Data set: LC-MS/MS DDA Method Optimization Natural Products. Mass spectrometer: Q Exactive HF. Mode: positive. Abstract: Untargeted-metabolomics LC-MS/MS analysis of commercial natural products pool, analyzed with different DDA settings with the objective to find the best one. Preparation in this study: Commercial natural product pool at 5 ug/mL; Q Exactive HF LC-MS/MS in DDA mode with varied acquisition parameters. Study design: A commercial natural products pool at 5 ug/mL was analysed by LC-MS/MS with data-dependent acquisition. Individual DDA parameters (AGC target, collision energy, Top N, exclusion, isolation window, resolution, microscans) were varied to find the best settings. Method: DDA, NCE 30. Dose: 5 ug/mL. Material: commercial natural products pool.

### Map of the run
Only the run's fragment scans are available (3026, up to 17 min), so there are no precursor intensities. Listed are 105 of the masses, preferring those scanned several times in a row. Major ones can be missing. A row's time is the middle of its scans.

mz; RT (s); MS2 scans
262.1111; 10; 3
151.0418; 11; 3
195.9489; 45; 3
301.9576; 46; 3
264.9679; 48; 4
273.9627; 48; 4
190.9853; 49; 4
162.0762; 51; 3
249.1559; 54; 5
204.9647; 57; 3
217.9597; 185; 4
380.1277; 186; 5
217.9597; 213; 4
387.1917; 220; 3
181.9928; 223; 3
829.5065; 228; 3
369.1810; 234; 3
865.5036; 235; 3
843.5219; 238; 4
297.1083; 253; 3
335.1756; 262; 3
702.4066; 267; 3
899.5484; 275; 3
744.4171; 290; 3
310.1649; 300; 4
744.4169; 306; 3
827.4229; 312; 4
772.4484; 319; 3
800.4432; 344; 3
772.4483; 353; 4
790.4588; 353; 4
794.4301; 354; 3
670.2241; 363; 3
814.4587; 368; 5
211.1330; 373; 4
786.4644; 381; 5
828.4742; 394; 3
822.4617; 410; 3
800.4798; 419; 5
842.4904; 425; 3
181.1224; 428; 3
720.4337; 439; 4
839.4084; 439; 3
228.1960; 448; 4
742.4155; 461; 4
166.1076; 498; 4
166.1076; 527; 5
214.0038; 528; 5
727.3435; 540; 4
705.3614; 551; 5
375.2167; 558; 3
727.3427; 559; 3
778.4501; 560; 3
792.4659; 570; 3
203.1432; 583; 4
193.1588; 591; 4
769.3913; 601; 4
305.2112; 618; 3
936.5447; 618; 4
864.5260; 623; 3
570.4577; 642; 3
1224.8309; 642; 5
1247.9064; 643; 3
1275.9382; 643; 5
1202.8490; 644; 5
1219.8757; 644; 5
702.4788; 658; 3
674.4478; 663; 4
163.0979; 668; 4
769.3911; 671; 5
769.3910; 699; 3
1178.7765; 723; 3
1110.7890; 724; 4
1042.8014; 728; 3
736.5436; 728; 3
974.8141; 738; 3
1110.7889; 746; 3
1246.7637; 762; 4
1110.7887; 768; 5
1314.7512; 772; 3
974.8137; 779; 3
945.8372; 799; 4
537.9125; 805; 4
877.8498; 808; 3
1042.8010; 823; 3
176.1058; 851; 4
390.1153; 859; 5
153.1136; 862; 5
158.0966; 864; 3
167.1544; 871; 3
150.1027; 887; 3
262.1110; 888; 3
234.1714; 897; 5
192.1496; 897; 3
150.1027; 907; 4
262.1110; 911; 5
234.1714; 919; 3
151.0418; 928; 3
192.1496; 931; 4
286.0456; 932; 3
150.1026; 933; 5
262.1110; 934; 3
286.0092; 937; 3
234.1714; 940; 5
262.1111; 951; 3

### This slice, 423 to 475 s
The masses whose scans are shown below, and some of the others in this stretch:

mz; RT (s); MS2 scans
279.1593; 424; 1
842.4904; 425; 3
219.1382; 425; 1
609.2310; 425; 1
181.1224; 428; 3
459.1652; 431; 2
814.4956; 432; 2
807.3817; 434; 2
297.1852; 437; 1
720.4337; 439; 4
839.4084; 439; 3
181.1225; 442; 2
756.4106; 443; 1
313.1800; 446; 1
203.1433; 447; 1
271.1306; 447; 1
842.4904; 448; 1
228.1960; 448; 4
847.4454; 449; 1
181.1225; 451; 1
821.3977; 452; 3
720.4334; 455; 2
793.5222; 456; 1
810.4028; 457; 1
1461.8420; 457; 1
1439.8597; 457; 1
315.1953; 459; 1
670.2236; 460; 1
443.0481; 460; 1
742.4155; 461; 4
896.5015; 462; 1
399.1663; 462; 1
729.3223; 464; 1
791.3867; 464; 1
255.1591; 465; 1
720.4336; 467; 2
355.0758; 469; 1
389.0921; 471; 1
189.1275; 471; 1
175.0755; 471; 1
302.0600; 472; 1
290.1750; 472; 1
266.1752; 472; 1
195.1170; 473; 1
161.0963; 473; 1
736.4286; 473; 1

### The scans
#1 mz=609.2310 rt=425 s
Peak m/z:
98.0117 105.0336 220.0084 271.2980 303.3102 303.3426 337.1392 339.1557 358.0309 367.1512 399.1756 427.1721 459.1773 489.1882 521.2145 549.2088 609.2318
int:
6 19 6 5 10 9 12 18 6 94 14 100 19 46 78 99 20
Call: [M+Na]+ of C31H38O11. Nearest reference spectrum Baccatin III, C1(O)CC2(O)C(OC(=O)c3ccccc3)C3C4(OC(C)=O)COC4CC(O)C3(C)C(=O)C(OC(C)=O)C(=C1C)C2(C)C; the fit is partial, so an isomer is as likely. Could also be CC(=O)OC1=C2C(C)C(O)CC(O)(C(OC(=O)c3ccccc3)C3C4(OC(C)=O)COC4CC(O)C3(C)C1=O)C2(C)C. Class: Lipids and lipid-like molecules > Prenol lipids.

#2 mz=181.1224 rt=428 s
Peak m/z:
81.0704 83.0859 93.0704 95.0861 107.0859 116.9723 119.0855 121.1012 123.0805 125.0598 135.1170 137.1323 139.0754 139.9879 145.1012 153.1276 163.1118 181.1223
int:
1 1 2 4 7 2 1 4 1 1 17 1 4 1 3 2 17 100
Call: Putatively Dihydroactinidiolide (C11H16O2, [M+H]+): CC1(C)CCCC2(C)OC(=O)C=C12. Compound class: Organoheterocyclic compounds > Benzofurans.

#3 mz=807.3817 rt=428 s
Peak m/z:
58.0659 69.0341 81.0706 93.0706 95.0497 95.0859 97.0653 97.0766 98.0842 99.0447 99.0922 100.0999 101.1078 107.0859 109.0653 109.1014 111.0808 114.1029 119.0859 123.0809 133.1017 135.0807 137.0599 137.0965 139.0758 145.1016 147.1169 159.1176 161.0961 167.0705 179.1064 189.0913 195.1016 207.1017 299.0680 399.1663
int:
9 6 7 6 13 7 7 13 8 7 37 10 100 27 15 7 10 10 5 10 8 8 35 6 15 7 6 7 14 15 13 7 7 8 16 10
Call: The ion is C42H55N4O12+. Class: Naphthofurans.

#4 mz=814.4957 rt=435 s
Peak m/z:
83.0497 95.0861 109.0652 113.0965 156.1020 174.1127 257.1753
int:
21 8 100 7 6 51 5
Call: Fragments: 174.1127 C8H16NO3+, 113.0965 C7H13O+, 109.0652 C7H9O+, 83.0497 C5H7O+. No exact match. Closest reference: Turimycin H-5, COC1C(O)CC(=O)OC(C)CC=CC=CC(O)C(C)CC(CC=O)C1OC1OC(C)C(OC2CC(C)(O)C(OC(=O)CC(C)C)C(C)O2)C(N(C)C)C1O ([M+H]+ 786.4634), shifted by +28.0313 (+C2H4). Likely C42H71NO14, observed as [M+H]+.

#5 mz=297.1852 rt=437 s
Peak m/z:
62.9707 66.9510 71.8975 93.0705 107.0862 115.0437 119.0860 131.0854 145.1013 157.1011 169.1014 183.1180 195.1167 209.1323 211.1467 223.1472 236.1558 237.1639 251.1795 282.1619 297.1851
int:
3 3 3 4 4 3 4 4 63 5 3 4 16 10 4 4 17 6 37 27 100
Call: Fragments: 251.1795 C19H23+, 209.1323 C16H17+, 195.1167 C15H15+, 145.1013 C11H13+. The ion is C20H25O2+. Class: Prenol lipids.

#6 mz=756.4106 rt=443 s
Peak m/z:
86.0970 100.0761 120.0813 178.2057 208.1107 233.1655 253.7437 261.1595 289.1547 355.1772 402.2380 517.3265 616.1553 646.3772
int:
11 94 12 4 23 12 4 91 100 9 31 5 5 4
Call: C40H59ClN5O7+; most likely C40H58ClN5O7 as [M+H]+. No structure assigned. Class: Carboxylic acids and derivatives.
Chance of each structure for C40H58ClN5O7 [M+H]+:
  CC(C)CC(NC(=O)C(CCc1ccccc1)NC(=O)CN1CCOCC1)C(=O)NC(Cc1ccccc1)C(=O)NC(CC(C)C)C(=O)C(C)(Cl)CO, p=0.48
  CC(C)CC(NC(=O)C(CCc1ccccc1)NC(=O)CN1CCOCC1)C(=O)NC(Cc1ccccc1)C(=O)NC(CC(C)C)C(=O)C(C)(O)CCl, p=0.31
  something else, p=0.21

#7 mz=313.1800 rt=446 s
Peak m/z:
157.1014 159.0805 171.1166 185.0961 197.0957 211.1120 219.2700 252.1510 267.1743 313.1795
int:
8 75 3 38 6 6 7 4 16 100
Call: Fragments: 267.1743 C19H23O+, 185.0961 C13H13O+, 159.0805 C11H11O+. The ion is C20H25O3+. Class: Prenol lipids.

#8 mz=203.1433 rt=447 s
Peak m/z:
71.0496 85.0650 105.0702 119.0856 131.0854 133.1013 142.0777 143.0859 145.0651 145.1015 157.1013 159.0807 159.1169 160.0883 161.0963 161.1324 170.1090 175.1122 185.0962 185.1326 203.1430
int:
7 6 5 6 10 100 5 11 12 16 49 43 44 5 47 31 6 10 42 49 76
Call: Peaks explained: 185.1326 C14H17+, 157.1013 C12H13+, 133.1013 C10H13+. The ion is C14H19O+.

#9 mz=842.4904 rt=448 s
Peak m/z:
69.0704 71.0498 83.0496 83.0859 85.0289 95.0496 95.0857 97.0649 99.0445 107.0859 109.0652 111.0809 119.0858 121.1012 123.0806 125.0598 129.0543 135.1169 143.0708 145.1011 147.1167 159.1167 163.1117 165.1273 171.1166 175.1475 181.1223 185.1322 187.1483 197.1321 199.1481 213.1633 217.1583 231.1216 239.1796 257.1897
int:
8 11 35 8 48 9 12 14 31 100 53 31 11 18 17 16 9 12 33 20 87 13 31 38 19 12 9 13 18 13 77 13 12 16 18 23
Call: Assigned ions: 199.1481 C15H19+, 165.1273 C11H17O+, 147.1167 C11H15+, 109.0652 C7H9O+, 107.0859 C8H11+, 85.0289 C4H5O2+. C43H72NO15+; most likely C43H68O15 as [M+NH4]+. No structure assigned.
Chance of each structure for C43H68O15 [M+NH4]+:
  CCC1C=C(C)C(O)CC=CC=C(COC2OC(C)C(O)C(O)C2OC)C(=O)OC(C(C)O)CC=C(C)C=C(C)C1OC1OC(C)(C)C(OC(=O)C(C)C)C(O)C1O, p=0.14
  something else, p=0.86

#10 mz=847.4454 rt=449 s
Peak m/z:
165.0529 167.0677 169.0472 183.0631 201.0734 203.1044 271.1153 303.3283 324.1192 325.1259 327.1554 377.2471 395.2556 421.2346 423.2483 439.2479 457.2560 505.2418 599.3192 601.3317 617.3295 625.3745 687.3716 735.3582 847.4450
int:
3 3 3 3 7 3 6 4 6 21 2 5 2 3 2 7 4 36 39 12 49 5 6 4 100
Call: Comes out with scan 9, and the two masses fit one molecule, C43H68O15, as [M+NH4]+ there and [M+Na]+ here. Fragments: 617.3295 C32H50NaO10+, 599.3192 C32H48NaO9+, 505.2418 C25H38NaO9+, 325.1259 C14H22NaO7+. [M+Na]+ of C43H68O15; a weak lead is CCC1C=C(C)C(O)CC=CC=C(COC2OC(C)C(O)C(O)C2OC)C(=O)OC(C(C)O)CC=C(C)C=C(C)C1OC1OC(C)(C)C(OC(=O)C(C)C)C(O)C1O or something close to it. Class: Organooxygen compounds.

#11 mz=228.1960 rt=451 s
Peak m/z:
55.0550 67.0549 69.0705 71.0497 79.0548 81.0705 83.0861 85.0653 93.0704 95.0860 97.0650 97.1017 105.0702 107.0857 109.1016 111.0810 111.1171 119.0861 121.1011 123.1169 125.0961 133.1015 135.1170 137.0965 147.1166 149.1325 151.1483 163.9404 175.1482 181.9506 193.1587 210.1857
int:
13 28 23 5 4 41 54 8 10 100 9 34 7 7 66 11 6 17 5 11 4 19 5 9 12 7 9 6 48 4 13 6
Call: Assigned product ions: 175.1482 C13H19+, 109.1016 C8H13+, 95.0860 C7H11+, 83.0861 C6H11+. The ion is C13H26NO2+. Class: Fatty Acyls.

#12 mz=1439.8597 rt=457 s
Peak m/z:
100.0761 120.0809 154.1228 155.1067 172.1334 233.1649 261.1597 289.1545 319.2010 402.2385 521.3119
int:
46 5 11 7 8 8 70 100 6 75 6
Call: The ion is C80H115N10O14+. Class: Polypeptides.

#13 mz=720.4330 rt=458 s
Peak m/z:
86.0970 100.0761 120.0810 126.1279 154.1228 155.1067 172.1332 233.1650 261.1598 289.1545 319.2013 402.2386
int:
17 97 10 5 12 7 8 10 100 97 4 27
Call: Fragments: 402.2386 C22H32N3O4+, 289.1545 C16H21N2O3+, 261.1598 C15H21N2O2+, 100.0761 C5H10NO+. Likely Carfilzomib, CC(C)CC(NC(=O)C(CCc1ccccc1)NC(=O)CN1CCOCC1)C(=O)NC(Cc1ccccc1)C(=O)NC(CC(C)C)C(=O)C1(C)CO1 or a close isomer (C40H57N5O7, [M+H]+). Class: Polypeptides.

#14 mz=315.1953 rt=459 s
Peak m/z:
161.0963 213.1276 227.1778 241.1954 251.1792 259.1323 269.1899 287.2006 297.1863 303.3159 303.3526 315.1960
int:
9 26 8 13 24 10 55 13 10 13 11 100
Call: The ion is C20H27O3+.

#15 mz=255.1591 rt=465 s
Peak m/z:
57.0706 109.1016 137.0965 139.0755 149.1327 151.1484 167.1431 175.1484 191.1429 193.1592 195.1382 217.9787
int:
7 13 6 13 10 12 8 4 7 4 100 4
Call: C14H23O4+; most likely C14H22O4 as [M+H]+. No structure assigned.

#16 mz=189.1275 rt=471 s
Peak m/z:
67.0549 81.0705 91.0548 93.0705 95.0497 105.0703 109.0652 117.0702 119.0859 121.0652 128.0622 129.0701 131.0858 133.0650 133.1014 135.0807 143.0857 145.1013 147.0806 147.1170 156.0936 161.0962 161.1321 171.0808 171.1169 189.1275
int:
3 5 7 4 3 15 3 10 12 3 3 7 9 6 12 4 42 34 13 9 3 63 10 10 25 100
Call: Fragments: 171.1169 C13H15+, 161.0962 C11H13O+, 145.1013 C11H13+, 143.0857 C11H11+. The ion is C13H17O+.

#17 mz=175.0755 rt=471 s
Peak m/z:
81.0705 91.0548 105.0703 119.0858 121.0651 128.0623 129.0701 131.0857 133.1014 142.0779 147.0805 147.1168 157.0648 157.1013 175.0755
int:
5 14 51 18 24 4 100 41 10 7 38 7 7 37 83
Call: The ion is C11H11O2+.

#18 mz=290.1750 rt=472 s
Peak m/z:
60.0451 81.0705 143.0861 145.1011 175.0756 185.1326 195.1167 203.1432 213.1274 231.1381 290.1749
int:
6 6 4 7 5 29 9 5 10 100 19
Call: Fragment formulas: 231.1381 C15H19O2+, 213.1274 C15H17O+, 185.1326 C14H17+. The ion is C17H24NO3+.

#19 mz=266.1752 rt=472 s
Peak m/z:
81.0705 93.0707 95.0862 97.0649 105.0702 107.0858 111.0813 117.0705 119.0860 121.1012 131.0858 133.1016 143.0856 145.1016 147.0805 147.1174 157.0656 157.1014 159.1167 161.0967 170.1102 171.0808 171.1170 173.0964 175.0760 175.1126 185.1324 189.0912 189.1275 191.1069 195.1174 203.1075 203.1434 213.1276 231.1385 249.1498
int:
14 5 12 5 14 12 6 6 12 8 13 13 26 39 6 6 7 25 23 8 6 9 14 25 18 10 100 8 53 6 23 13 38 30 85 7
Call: C15H24NO3+; most likely C15H20O3 as [M+NH4]+. No structure assigned. Class: Prenol lipids.
Chance of each structure for C15H20O3 [M+NH4]+:
  parthenolide, C=C1C(=O)OC2C1CCC(C)=CCCC1(C)OC21, p=0.26
  C=C1C(=O)OC2CC(C)C(CCC(C)=O)=CCC12, p=0.04
  something else, p=0.70

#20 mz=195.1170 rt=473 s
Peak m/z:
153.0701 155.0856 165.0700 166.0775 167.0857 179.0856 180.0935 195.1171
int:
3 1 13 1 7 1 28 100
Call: Assigned ions: 179.0856 C14H11+, 167.0857 C13H11+, 165.0700 C13H9+, 155.0856 C12H11+, 153.0701 C12H9+. The ion is C15H15+.

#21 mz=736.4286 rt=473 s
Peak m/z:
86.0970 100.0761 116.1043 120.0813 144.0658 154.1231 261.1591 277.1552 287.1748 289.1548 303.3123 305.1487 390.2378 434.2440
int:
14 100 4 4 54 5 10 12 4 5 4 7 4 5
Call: Assigned product ions: 289.1548 C16H21N2O3+, 277.1552 C15H21N2O3+, 154.1231 C9H16NO+, 144.0658 C6H10NO3+, 100.0761 C5H10NO+, 86.0970 C5H12N+. C40H58N5O8+; most likely C40H57N5O8 as [M+H]+. No structure assigned.
Chance of each structure:
  CC(C)CC(NC(=O)C(CCc1ccccc1)NC(=O)C[N+]1([O-])CCOCC1)C(=O)NC(Cc1ccccc1)C(=O)NC(CC(C)C)C(=O)C1(C)CO1 as [M+H]+ (in silico), p=0.12
  CC(C)CC(NC(=O)C(CCc1ccccc1)NC(=O)CN1CCOCC1)C(=O)NC(Cc1ccccc1)C(=O)NC(CC(C)C)C(=O)C1(CO)CO1 as [M+H]+, p=0.04
  COC(=O)C=CC(CC(C)C)NC(=O)C(Cc1ccccc1)NC(=O)C(CC(C)C)NC(=O)C(CCc1ccccc1)NC(=O)C[N+]1([O-])CCOCC1 as [M+H]+ (in silico), p=0.03
  CC(C)CC(NC(=O)C(CCc1ccccc1)NC(=O)C[N+]1([O-])CCOCC1)C(=O)NC(Cc1ccccc1)C(=O)NC(CC(C)C)C(=O)C(C)(O)CO as [M+H-H2O]+ (in silico), p=0.03
  something else, p=0.78

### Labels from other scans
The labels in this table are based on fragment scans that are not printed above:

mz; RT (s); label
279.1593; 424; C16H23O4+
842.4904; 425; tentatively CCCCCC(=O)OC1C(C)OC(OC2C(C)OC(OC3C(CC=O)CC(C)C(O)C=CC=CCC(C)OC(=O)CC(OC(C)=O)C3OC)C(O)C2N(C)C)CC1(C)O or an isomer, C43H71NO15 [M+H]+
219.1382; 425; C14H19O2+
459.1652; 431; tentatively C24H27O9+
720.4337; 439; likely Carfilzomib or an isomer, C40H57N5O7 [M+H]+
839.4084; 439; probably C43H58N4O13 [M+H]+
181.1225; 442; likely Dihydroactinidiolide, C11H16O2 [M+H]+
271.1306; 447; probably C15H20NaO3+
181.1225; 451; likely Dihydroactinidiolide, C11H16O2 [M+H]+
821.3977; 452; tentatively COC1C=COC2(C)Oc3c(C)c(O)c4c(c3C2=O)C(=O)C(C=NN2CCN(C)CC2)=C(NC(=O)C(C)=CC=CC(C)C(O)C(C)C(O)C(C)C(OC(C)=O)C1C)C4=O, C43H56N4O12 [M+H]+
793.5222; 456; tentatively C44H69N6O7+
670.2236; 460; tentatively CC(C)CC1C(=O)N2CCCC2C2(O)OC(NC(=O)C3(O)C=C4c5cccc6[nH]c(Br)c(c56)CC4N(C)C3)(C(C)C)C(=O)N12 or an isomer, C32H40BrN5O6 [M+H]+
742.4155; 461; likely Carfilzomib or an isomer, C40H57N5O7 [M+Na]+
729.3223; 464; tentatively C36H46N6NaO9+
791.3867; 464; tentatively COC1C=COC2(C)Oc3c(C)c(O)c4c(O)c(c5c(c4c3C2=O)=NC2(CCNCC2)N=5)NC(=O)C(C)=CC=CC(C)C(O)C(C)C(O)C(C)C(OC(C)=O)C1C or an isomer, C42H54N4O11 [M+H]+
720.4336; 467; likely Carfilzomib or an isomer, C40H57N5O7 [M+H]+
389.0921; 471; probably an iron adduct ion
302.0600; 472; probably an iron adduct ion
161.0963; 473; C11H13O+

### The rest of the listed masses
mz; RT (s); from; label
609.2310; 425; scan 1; tentatively Baccatin III or an isomer, C31H38O11 [M+Na]+
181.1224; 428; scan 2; putatively Dihydroactinidiolide, C11H16O2 [M+H]+
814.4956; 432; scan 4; probably C42H71NO14 [M+H]+
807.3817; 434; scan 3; C42H55N4O12+
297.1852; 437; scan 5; C20H25O2+
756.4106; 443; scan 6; probably C40H58ClN5O7 [M+H]+
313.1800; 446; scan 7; C20H25O3+
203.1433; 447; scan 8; C14H19O+
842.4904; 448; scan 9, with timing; probably [M+NH4]+ of the molecule that gives 847.4454 (C43H68O15)
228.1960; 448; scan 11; C13H26NO2+
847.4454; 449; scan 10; tentatively CCC1C=C(C)C(O)CC=CC=C(COC2OC(C)C(O)C(O)C2OC)C(=O)OC(C(C)O)CC=C(C)C=C(C)C1OC1OC(C)(C)C(OC(=O)C(C)C)C(O)C1O or an isomer, C43H68O15 [M+Na]+
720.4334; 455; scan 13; likely Carfilzomib or an isomer, C40H57N5O7 [M+H]+
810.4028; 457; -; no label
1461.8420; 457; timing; probably [2M+Na]+ of the molecule that gives 720.4334 (likely Carfilzomib or an isomer)
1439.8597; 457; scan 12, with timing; probably [2M+H]+ of the molecule that gives 720.4334 (likely Carfilzomib or an isomer)
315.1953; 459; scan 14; C20H27O3+
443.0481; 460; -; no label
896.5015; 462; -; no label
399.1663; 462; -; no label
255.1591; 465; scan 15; probably C14H22O4 [M+H]+
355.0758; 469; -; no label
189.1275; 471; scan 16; C13H17O+
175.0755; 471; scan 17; C11H11O2+
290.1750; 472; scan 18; C17H24NO3+
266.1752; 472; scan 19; probably C15H20O3 [M+NH4]+
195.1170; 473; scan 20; C15H15+
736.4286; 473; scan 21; probably C40H57N5O8 [M+H]+

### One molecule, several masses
- At 449 s, 2 masses probably come from one molecule, tentatively CCC1C=C(C)C(O)CC=CC=C(COC2OC(C)C(O)C(O)C2OC)C(=O)OC(C(C)O)CC=C(C)C=C(C)C1OC1OC(C)(C)C(OC(=O)C(C)C)C(O)C1O or an isomer (C43H68O15): 847.4454 [M+Na]+ and 842.4904 [M+NH4]+.
- At 455 s, 3 masses probably come from one molecule, likely Carfilzomib or an isomer (C40H57N5O7): 720.4334 [M+H]+, 1439.8597 [2M+H]+ and 1461.8420 [2M+Na]+.